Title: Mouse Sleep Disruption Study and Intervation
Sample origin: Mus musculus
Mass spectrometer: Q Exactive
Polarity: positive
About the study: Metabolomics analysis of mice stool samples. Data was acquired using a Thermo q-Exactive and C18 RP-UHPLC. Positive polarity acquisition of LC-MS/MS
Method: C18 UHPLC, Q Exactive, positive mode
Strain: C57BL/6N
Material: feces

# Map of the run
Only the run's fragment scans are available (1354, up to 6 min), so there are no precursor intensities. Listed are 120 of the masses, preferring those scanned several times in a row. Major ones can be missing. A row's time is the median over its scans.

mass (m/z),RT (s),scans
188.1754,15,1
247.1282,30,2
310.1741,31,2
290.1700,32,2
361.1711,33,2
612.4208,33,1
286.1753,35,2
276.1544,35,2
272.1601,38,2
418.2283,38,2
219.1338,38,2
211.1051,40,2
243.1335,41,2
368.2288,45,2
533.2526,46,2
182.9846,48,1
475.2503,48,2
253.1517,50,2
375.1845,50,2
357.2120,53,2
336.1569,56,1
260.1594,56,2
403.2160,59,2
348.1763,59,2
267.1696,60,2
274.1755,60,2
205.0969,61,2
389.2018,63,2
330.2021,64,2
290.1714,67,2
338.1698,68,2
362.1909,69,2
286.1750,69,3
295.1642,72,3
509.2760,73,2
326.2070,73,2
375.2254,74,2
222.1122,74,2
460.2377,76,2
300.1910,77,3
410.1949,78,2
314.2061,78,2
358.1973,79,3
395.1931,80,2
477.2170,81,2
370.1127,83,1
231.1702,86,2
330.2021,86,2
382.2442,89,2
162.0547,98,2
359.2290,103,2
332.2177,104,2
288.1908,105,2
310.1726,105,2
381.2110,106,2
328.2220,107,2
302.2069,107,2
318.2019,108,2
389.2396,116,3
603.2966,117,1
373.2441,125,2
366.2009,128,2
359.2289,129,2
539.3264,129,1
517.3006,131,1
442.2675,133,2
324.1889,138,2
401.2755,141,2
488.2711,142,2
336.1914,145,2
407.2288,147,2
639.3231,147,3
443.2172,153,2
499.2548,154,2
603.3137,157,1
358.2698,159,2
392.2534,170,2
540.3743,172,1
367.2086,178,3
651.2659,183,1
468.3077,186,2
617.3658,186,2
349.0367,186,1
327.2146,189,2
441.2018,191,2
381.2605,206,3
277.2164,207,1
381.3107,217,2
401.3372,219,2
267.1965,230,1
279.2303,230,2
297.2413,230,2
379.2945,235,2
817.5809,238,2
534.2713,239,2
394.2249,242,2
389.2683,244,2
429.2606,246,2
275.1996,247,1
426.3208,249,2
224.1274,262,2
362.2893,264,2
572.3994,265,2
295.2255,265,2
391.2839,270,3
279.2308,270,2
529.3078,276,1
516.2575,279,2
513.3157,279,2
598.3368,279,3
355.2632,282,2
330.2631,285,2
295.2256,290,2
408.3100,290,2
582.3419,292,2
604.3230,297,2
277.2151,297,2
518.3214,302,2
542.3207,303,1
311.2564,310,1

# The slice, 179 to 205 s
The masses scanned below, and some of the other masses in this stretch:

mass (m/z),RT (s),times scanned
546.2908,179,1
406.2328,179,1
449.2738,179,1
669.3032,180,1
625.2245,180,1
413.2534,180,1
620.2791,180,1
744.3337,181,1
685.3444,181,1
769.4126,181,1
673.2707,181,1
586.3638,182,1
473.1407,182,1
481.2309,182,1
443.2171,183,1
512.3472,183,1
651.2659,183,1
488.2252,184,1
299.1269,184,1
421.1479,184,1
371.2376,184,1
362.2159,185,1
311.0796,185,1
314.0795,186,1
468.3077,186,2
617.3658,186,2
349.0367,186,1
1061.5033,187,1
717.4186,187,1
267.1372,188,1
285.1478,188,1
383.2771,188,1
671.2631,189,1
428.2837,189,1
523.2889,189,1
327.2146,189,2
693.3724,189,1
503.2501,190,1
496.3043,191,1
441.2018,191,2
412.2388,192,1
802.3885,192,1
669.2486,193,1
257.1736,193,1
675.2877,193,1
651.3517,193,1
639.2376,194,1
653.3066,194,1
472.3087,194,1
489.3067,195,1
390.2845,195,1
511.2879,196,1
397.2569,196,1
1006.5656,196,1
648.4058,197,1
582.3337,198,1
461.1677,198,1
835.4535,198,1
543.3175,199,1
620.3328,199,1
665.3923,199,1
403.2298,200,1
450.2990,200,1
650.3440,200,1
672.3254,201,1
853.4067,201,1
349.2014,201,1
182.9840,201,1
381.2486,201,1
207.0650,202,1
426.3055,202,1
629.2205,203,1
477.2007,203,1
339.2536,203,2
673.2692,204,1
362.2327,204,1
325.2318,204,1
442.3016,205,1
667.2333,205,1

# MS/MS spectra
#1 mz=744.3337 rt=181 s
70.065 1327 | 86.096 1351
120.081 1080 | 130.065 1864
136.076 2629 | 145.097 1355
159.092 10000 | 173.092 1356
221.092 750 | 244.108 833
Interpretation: Low-mass fragments fit 159.092 C10H11N2+, 130.065 C9H8N+, 120.081 C8H10N+, 86.096 C5H12N+, 70.065 C4H8N+. Commonly read as 159.092 (tryptophan immonium), 130.065 (indole methylene), though other structures fit.

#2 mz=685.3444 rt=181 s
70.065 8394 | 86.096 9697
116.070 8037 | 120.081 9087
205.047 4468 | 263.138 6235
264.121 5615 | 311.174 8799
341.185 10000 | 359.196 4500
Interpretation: Ion formula probably C35H49N4O10+.
Peak formulas, by exact mass:
- 359.196 = C20H27N2O4+
- 341.185 = C20H25N2O3+
- 311.174 = C19H23N2O2+
- 263.138 = C14H19N2O3+
- 205.047 = C9H7N3O3+•
- 120.081 = C8H10N+
- 116.070 = C5H10NO2+
- 86.096 = C5H12N+
- 70.065 = C4H8N+

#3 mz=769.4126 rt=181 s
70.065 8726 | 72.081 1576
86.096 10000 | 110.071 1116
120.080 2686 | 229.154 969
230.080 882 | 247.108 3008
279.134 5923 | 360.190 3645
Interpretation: Low-mass fragments fit 120.080 C8H10N+, 110.071 C5H8N3+, 86.096 C5H12N+, 72.081 C4H10N+, 70.065 C4H8N+. Commonly read as 120.080 (phenylalanine immonium), 86.096 (leucine or isoleucine immonium), 70.065 (proline immonium), though other structures fit.

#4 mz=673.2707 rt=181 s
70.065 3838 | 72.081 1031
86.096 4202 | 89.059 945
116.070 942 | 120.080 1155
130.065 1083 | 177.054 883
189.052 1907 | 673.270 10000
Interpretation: Low-mass fragments fit 130.065 C9H8N+, 120.080 C8H10N+, 116.070 C5H10NO2+, 89.059 C4H9O2+, 86.096 C5H12N+, 72.081 C4H10N+, 70.065 C4H8N+. Commonly read as 130.065 (indole methylene), 120.080 (phenylalanine immonium), 89.059 (polyethylene glycol unit), though other structures fit.

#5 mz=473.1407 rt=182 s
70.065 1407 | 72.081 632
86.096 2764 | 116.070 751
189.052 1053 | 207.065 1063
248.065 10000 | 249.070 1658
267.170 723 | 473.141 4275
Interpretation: Low-mass fragments fit 116.070 C5H10NO2+, 86.096 C5H12N+, 72.081 C4H10N+, 70.065 C4H8N+. Commonly read as 86.096 (leucine or isoleucine immonium), though other structures fit.

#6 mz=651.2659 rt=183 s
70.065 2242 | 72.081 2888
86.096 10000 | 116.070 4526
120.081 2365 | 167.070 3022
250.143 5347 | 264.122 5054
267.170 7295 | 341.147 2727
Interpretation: Low-mass fragments fit 120.081 C8H10N+, 116.070 C5H10NO2+, 86.096 C5H12N+, 72.081 C4H10N+, 70.065 C4H8N+. Commonly read as 120.081 (phenylalanine immonium), 86.096 (leucine or isoleucine immonium), 70.065 (proline immonium), though other structures fit.

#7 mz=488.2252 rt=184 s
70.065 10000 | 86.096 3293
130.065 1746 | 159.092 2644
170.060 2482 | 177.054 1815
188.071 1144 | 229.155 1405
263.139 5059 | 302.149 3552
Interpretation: [M+H]+ of C27H29N5O4; probably NC(Cc1c[nH]c2ccccc12)C(=O)N1CCCC1C(=O)NC(Cc1c[nH]c2ccccc12)C(=O)O or a near isomer.
Peak formulas, by exact mass:
- 302.149 = C16H20N3O3+
- 263.139 = C14H19N2O3+
- 229.155 = C11H21N2O3+
- 188.071 = C11H10NO2+
- 177.054 = C10H9O3+
- 170.060 = C11H8NO+
- 159.092 = C10H11N2+
- 130.065 = C9H8N+
- 86.096 = C5H12N+
- 70.065 = C4H8N+

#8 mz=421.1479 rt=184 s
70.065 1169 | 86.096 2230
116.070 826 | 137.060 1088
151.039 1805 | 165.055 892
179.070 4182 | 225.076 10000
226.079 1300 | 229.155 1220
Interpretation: Low-mass fragments fit 116.070 C5H10NO2+, 86.096 C5H12N+, 70.065 C4H8N+. Commonly read as 86.096 (leucine or isoleucine immonium), though other structures fit.

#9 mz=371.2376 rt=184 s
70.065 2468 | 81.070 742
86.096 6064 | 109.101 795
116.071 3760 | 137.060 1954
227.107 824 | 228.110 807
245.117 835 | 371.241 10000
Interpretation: Low-mass fragments fit 116.071 C5H10NO2+, 109.101 C8H13+, 86.096 C5H12N+, 81.070 C6H9+, 70.065 C4H8N+. Commonly read as 86.096 (leucine or isoleucine immonium), 70.065 (proline immonium), though other structures fit.

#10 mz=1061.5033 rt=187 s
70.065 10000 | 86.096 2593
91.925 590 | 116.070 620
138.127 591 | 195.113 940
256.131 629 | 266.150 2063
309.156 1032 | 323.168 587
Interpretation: Low-mass fragments fit 138.127 C9H16N+, 116.070 C5H10NO2+, 86.096 C5H12N+, 70.065 C4H8N+. Commonly read as 86.096 (leucine or isoleucine immonium), 70.065 (proline immonium), though other structures fit.

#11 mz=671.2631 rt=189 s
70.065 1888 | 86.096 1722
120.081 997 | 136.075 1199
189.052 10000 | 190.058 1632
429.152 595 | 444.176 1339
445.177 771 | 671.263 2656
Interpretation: Low-mass fragments fit 120.081 C8H10N+, 86.096 C5H12N+, 70.065 C4H8N+. Commonly read as 86.096 (leucine or isoleucine immonium), 70.065 (proline immonium), though other structures fit.

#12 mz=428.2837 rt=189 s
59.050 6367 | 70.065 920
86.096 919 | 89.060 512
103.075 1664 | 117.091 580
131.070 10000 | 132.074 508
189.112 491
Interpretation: Ion C19H42NO9+, likely [M+NH4]+ of C19H38O9; structure open.
Peak formulas, by exact mass:
- 189.112 = C9H17O4+
- 131.070 = C6H11O3+
- 117.091 = C6H13O2+
- 103.075 = C5H11O2+
- 89.060 = C4H9O2+
- 59.050 = C3H7O+

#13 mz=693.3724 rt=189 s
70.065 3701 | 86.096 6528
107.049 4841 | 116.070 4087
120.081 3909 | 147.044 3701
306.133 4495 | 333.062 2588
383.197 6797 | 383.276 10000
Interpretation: Low-mass fragments fit 120.081 C8H10N+, 116.070 C5H10NO2+, 86.096 C5H12N+, 70.065 C4H8N+. Commonly read as 120.081 (phenylalanine immonium), 86.096 (leucine or isoleucine immonium), 70.065 (proline immonium), though other structures fit.

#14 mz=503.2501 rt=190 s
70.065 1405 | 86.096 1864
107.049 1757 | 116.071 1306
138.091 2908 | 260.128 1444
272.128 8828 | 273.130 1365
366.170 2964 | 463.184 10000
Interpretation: Low-mass fragments fit 116.071 C5H10NO2+, 86.096 C5H12N+, 70.065 C4H8N+. Commonly read as 86.096 (leucine or isoleucine immonium), though other structures fit.

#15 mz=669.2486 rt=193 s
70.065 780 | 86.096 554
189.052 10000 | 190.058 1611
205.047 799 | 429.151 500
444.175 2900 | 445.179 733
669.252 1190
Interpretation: Low-mass fragments fit 86.096 C5H12N+, 70.065 C4H8N+.

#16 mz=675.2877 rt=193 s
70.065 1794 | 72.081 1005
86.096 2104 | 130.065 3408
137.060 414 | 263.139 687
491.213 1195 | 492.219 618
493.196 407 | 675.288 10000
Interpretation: Low-mass fragments fit 130.065 C9H8N+, 86.096 C5H12N+, 72.081 C4H10N+, 70.065 C4H8N+. Commonly read as 130.065 (indole methylene), 86.096 (leucine or isoleucine immonium), 70.065 (proline immonium), though other structures fit.

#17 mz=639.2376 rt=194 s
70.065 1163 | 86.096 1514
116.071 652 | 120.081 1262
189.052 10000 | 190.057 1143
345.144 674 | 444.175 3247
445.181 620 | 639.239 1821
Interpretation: Low-mass fragments fit 120.081 C8H10N+, 116.071 C5H10NO2+, 86.096 C5H12N+, 70.065 C4H8N+. Commonly read as 86.096 (leucine or isoleucine immonium), though other structures fit.

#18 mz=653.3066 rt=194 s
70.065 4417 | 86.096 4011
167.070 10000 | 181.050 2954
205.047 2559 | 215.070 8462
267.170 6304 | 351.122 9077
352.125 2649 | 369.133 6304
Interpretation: Low-mass fragments fit 86.096 C5H12N+, 70.065 C4H8N+. Commonly read as 86.096 (leucine or isoleucine immonium), 70.065 (proline immonium), though other structures fit.

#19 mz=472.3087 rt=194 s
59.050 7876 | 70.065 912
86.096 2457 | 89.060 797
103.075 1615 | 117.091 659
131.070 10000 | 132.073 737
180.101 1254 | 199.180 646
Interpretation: Ion formula probably C21H46NO10+. This scan alone may not settle the call.
Peak formulas, by exact mass:
- 180.101 = C10H14NO2+
- 131.070 = C6H11O3+
- 117.091 = C6H13O2+
- 103.075 = C5H11O2+
- 89.060 = C4H9O2+
- 59.050 = C3H7O+

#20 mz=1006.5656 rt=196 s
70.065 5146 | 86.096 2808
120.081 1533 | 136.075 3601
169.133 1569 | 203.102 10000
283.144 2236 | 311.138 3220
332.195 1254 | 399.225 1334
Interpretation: Ion formula probably C51H76N9O12+.
Peak formulas, by exact mass:
- 311.138 = C18H19N2O3+
- 283.144 = C17H19N2O2+
- 169.133 = C9H17N2O+
- 136.075 = C8H10NO+
- 120.081 = C8H10N+
- 86.096 = C5H12N+
- 70.065 = C4H8N+

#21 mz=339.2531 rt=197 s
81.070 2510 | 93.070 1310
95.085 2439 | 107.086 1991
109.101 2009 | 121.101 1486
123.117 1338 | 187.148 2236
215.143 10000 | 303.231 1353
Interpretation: Precursor loses 2 H2O to 303.231. Low-mass fragments fit 123.117 C9H15+, 121.101 C9H13+, 109.101 C8H13+, 107.086 C8H11+, 95.085 C7H11+, 93.070 C7H9+, 81.070 C6H9+.

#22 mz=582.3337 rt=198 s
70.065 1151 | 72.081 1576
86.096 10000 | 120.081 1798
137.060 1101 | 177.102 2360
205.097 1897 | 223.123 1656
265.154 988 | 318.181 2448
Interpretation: Low-mass fragments fit 120.081 C8H10N+, 86.096 C5H12N+, 72.081 C4H10N+, 70.065 C4H8N+. Commonly read as 120.081 (phenylalanine immonium), 86.096 (leucine or isoleucine immonium), though other structures fit.

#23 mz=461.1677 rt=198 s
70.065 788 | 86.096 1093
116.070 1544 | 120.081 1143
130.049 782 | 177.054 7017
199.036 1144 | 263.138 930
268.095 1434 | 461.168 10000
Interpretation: Ion C24H26N2NaO6+, likely [M+Na]+ of C24H26N2O6; structure open. Likely class: Cinnamic acids and derivatives.
Structure candidates for C24H26N2O6 [M+Na]+, most likely first:
- COc1cc(C=CC(=O)NCC=CCNC(=O)C=Cc2ccc(O)c(OC)c2)ccc1O (in silico): 0.10
- COc1cc(C=CC(=O)NC2CCC2NC(=O)C=Cc2ccc(O)c(OC)c2)ccc1O (in silico): 0.05
- COc1ccc(C=CC(=O)NC2CC(NC(=O)C=Cc3ccc(OC)c(O)c3)C2)cc1O: 0.04
- COc1cc(C=CC(=O)N2CCN(C(=O)C=Cc3ccc(O)c(OC)c3)CC2)ccc1O: 0.03
- not listed: 0.78
Peak formulas, by exact mass:
- 461.168 = precursor
- 199.036 = C10H8NaO3+
- 177.054 = C10H9O3+
- 130.049 = C5H8NO3+
- 120.081 = C8H10N+
- 116.070 = C5H10NO2+
- 86.096 = C5H12N+
- 70.065 = C4H8N+

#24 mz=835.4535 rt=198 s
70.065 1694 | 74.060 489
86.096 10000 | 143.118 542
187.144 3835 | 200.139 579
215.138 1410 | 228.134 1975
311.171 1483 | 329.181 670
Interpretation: Low-mass fragments fit 143.118 C7H15N2O+, 86.096 C5H12N+, 70.065 C4H8N+. Commonly read as 86.096 (leucine or isoleucine immonium), 70.065 (proline immonium), though other structures fit.

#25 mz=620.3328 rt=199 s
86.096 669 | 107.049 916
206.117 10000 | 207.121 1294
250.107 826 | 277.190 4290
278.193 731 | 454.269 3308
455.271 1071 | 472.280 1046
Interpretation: Ion formula probably C35H46N3O7+. This scan alone may not settle the call.
Peak formulas, by exact mass:
- 472.280 = C26H38N3O5+
- 454.269 = C26H36N3O4+
- 277.190 = C16H25N2O2+
- 250.107 = C13H16NO4+
- 206.117 = C12H16NO2+
- 107.049 = C7H7O+
- 86.096 = C5H12N+

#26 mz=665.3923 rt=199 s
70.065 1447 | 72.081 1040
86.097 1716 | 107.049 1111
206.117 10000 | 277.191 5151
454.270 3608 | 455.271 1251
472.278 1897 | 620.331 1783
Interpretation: Low-mass fragments fit 86.097 C5H12N+, 72.081 C4H10N+, 70.065 C4H8N+. Commonly read as 86.097 (leucine or isoleucine immonium), though other structures fit.

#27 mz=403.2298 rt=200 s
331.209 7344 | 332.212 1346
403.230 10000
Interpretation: Ion C18H36NaO8+, likely [M+Na]+ of C18H36O8; structure open. This scan alone may not settle the call.
Structure candidates for C18H36O8 [M+Na]+, most likely first:
- CC(O)COC(C)COC(C)COC(C)COC(C)COCCC(=O)O: 0.23
- CCC(C)COCCOCCOCCOCCOCCOCCC(=O)O: 0.09
- not listed: 0.68
Peak formulas, by exact mass:
- 403.230 = precursor
- 331.209 = C15H32NaO6+ loss of C3H4O2

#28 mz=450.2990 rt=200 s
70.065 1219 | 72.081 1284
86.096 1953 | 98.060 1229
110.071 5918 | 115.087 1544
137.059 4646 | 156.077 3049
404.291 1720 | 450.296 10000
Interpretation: Ion formula probably C24H40N3O5+.
Peak formulas, by exact mass:
- 450.296 = precursor
- 404.291 = C23H38N3O3+ loss of CH2O2
- 156.077 = C6H10N3O2+
- 137.059 = C8H9O2+
- 115.087 = C5H11N2O+
- 110.071 = C5H8N3+
- 98.060 = C5H8NO+
- 86.096 = C5H12N+
- 72.081 = C4H10N+
- 70.065 = C4H8N+

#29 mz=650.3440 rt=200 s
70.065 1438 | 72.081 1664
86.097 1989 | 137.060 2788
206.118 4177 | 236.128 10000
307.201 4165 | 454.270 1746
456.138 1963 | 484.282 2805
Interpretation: Low-mass fragments fit 86.097 C5H12N+, 72.081 C4H10N+, 70.065 C4H8N+. Commonly read as 86.097 (leucine or isoleucine immonium), though other structures fit.

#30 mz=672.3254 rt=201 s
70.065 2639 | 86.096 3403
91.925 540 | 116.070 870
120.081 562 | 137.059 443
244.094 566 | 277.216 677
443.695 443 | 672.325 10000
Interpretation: Low-mass fragments fit 120.081 C8H10N+, 116.070 C5H10NO2+, 86.096 C5H12N+, 70.065 C4H8N+. Commonly read as 120.081 (phenylalanine immonium), 86.096 (leucine or isoleucine immonium), 70.065 (proline immonium), though other structures fit. Tentative formulas, best first: C25H54NO19+ 0.13.

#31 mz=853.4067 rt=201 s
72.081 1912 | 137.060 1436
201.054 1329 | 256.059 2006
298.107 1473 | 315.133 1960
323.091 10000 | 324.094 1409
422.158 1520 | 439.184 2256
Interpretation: Low-mass fragments fit 72.081 C4H10N+.

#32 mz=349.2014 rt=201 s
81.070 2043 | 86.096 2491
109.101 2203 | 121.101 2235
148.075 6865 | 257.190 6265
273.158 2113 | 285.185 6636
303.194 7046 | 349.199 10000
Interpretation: Precursor loses CH2O2 + H2O to 285.185. Low-mass fragments fit 121.101 C9H13+, 109.101 C8H13+, 86.096 C5H12N+, 81.070 C6H9+. Commonly read as 86.096 (leucine or isoleucine immonium), though other structures fit.

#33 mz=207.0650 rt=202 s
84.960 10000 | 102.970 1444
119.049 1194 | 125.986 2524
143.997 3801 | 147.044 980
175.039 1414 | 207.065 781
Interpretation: Reads as calcium adduct ion (CaC5H15N2O4+).

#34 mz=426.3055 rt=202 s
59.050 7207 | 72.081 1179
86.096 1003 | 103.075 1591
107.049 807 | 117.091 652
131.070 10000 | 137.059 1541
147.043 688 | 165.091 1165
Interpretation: Ion C20H44NO8+, likely [M+NH4]+ of C20H40O8; structure open. This scan alone may not settle the call.
Peak formulas, by exact mass:
- 165.091 = C10H13O2+
- 147.043 = C9H7O2+
- 137.059 = C8H9O2+
- 131.070 = C6H11O3+
- 117.091 = C6H13O2+
- 107.049 = C7H7O+
- 103.075 = C5H11O2+
- 59.050 = C3H7O+

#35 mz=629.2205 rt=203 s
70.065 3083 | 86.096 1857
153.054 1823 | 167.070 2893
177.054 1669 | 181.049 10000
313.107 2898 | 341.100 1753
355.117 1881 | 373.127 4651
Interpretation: Low-mass fragments fit 86.096 C5H12N+, 70.065 C4H8N+. Commonly read as 86.096 (leucine or isoleucine immonium), 70.065 (proline immonium), though other structures fit. Tentative formulas, best first: C27H37N2O15+ 0.12.

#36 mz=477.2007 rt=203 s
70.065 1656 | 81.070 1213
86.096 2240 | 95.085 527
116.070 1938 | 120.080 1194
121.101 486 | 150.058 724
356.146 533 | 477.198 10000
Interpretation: Ion formula probably C25H30N2NaO6+. This ion alone may not settle the call.
Peak formulas, by exact mass:
- 477.198 = precursor
- 356.146 = C18H23NNaO5+
- 121.101 = C9H13+
- 120.080 = C8H10N+
- 116.070 = C5H10NO2+
- 95.085 = C7H11+
- 86.096 = C5H12N+
- 81.070 = C6H9+
- 70.065 = C4H8N+

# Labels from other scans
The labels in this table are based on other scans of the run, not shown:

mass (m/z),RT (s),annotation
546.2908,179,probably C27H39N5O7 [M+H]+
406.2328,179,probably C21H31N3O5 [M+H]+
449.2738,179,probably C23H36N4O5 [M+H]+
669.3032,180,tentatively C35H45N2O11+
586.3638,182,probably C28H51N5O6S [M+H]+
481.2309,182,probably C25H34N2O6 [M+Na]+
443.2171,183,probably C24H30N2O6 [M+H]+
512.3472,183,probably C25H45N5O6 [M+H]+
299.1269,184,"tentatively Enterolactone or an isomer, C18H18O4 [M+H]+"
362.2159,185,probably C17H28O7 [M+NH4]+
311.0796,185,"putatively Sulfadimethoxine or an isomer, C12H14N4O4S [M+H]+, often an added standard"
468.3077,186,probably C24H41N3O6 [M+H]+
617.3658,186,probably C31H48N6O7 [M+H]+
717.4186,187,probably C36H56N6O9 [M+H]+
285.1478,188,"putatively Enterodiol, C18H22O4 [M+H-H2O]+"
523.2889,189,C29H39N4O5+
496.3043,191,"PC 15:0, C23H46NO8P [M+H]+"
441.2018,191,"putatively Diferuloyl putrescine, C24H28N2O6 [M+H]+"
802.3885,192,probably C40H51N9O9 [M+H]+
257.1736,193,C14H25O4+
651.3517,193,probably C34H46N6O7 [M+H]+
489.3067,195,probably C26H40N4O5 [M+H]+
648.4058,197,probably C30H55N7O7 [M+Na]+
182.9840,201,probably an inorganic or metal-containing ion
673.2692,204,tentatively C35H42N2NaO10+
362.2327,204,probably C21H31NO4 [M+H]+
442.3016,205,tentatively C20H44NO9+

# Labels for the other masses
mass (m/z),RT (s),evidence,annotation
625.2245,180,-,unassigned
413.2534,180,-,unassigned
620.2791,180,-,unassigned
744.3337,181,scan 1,unassigned
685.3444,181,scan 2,tentatively C35H49N4O10+
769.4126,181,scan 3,unassigned
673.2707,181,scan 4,unassigned
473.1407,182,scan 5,unassigned
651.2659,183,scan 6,unassigned
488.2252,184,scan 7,"likely NC(Cc1c[nH]c2ccccc12)C(=O)N1CCCC1C(=O)NC(Cc1c[nH]c2ccccc12)C(=O)O or an isomer, C27H29N5O4 [M+H]+"
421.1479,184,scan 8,unassigned
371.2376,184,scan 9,unassigned
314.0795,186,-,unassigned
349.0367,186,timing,"probably [M+K]+ of the molecule that gives 311.0796 (putatively Sulfadimethoxine or an isomer), often an added standard"
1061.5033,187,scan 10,unassigned
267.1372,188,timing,probably [M+H-2H2O]+ of the molecule that gives 285.1478 (putatively Enterodiol)
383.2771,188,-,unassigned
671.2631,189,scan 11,unassigned
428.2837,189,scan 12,probably C19H38O9 [M+NH4]+
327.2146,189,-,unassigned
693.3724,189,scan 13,unassigned
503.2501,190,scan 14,unassigned
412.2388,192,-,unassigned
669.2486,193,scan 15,unassigned
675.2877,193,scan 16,unassigned
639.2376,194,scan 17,unassigned
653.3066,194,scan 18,unassigned
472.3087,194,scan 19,tentatively C21H46NO10+
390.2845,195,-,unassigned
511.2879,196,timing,probably [M+Na]+ of the molecule that gives 489.3067 (C26H40N4O5)
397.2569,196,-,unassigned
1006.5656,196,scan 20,tentatively C51H76N9O12+
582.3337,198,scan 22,unassigned
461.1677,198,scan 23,probably C24H26N2O6 [M+Na]+
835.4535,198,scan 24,unassigned
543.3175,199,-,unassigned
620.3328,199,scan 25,tentatively C35H46N3O7+
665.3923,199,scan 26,unassigned
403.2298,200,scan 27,probably C18H36O8 [M+Na]+
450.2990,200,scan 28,tentatively C24H40N3O5+
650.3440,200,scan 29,unassigned
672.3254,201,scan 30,unassigned
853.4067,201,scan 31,unassigned
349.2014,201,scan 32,unassigned
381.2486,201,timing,probably [M+H]+ of the molecule that gives 403.2298 (C18H36O8)
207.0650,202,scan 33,probably a calcium adduct ion
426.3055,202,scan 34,probably C20H40O8 [M+NH4]+
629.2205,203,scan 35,unassigned
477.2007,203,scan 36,tentatively C25H30N2NaO6+
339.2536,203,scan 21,unassigned
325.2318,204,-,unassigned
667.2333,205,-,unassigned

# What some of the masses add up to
- At 185 s, 2 masses probably come from one molecule, putatively Sulfadimethoxine or an isomer (C12H14N4O4S), often an added standard: 311.0796 [M+H]+ and 349.0367 [M+K]+.
- At 188 s, 2 masses probably come from one molecule, putatively Enterodiol (C18H22O4): 285.1478 [M+H-H2O]+ and 267.1372 [M+H-2H2O]+.
- At 195 s, 2 masses probably come from one molecule, C26H40N4O5: 489.3067 [M+H]+ and 511.2879 [M+Na]+.
- At 200 s, 2 masses probably come from one molecule, C18H36O8: 403.2298 [M+Na]+ and 381.2486 [M+H]+.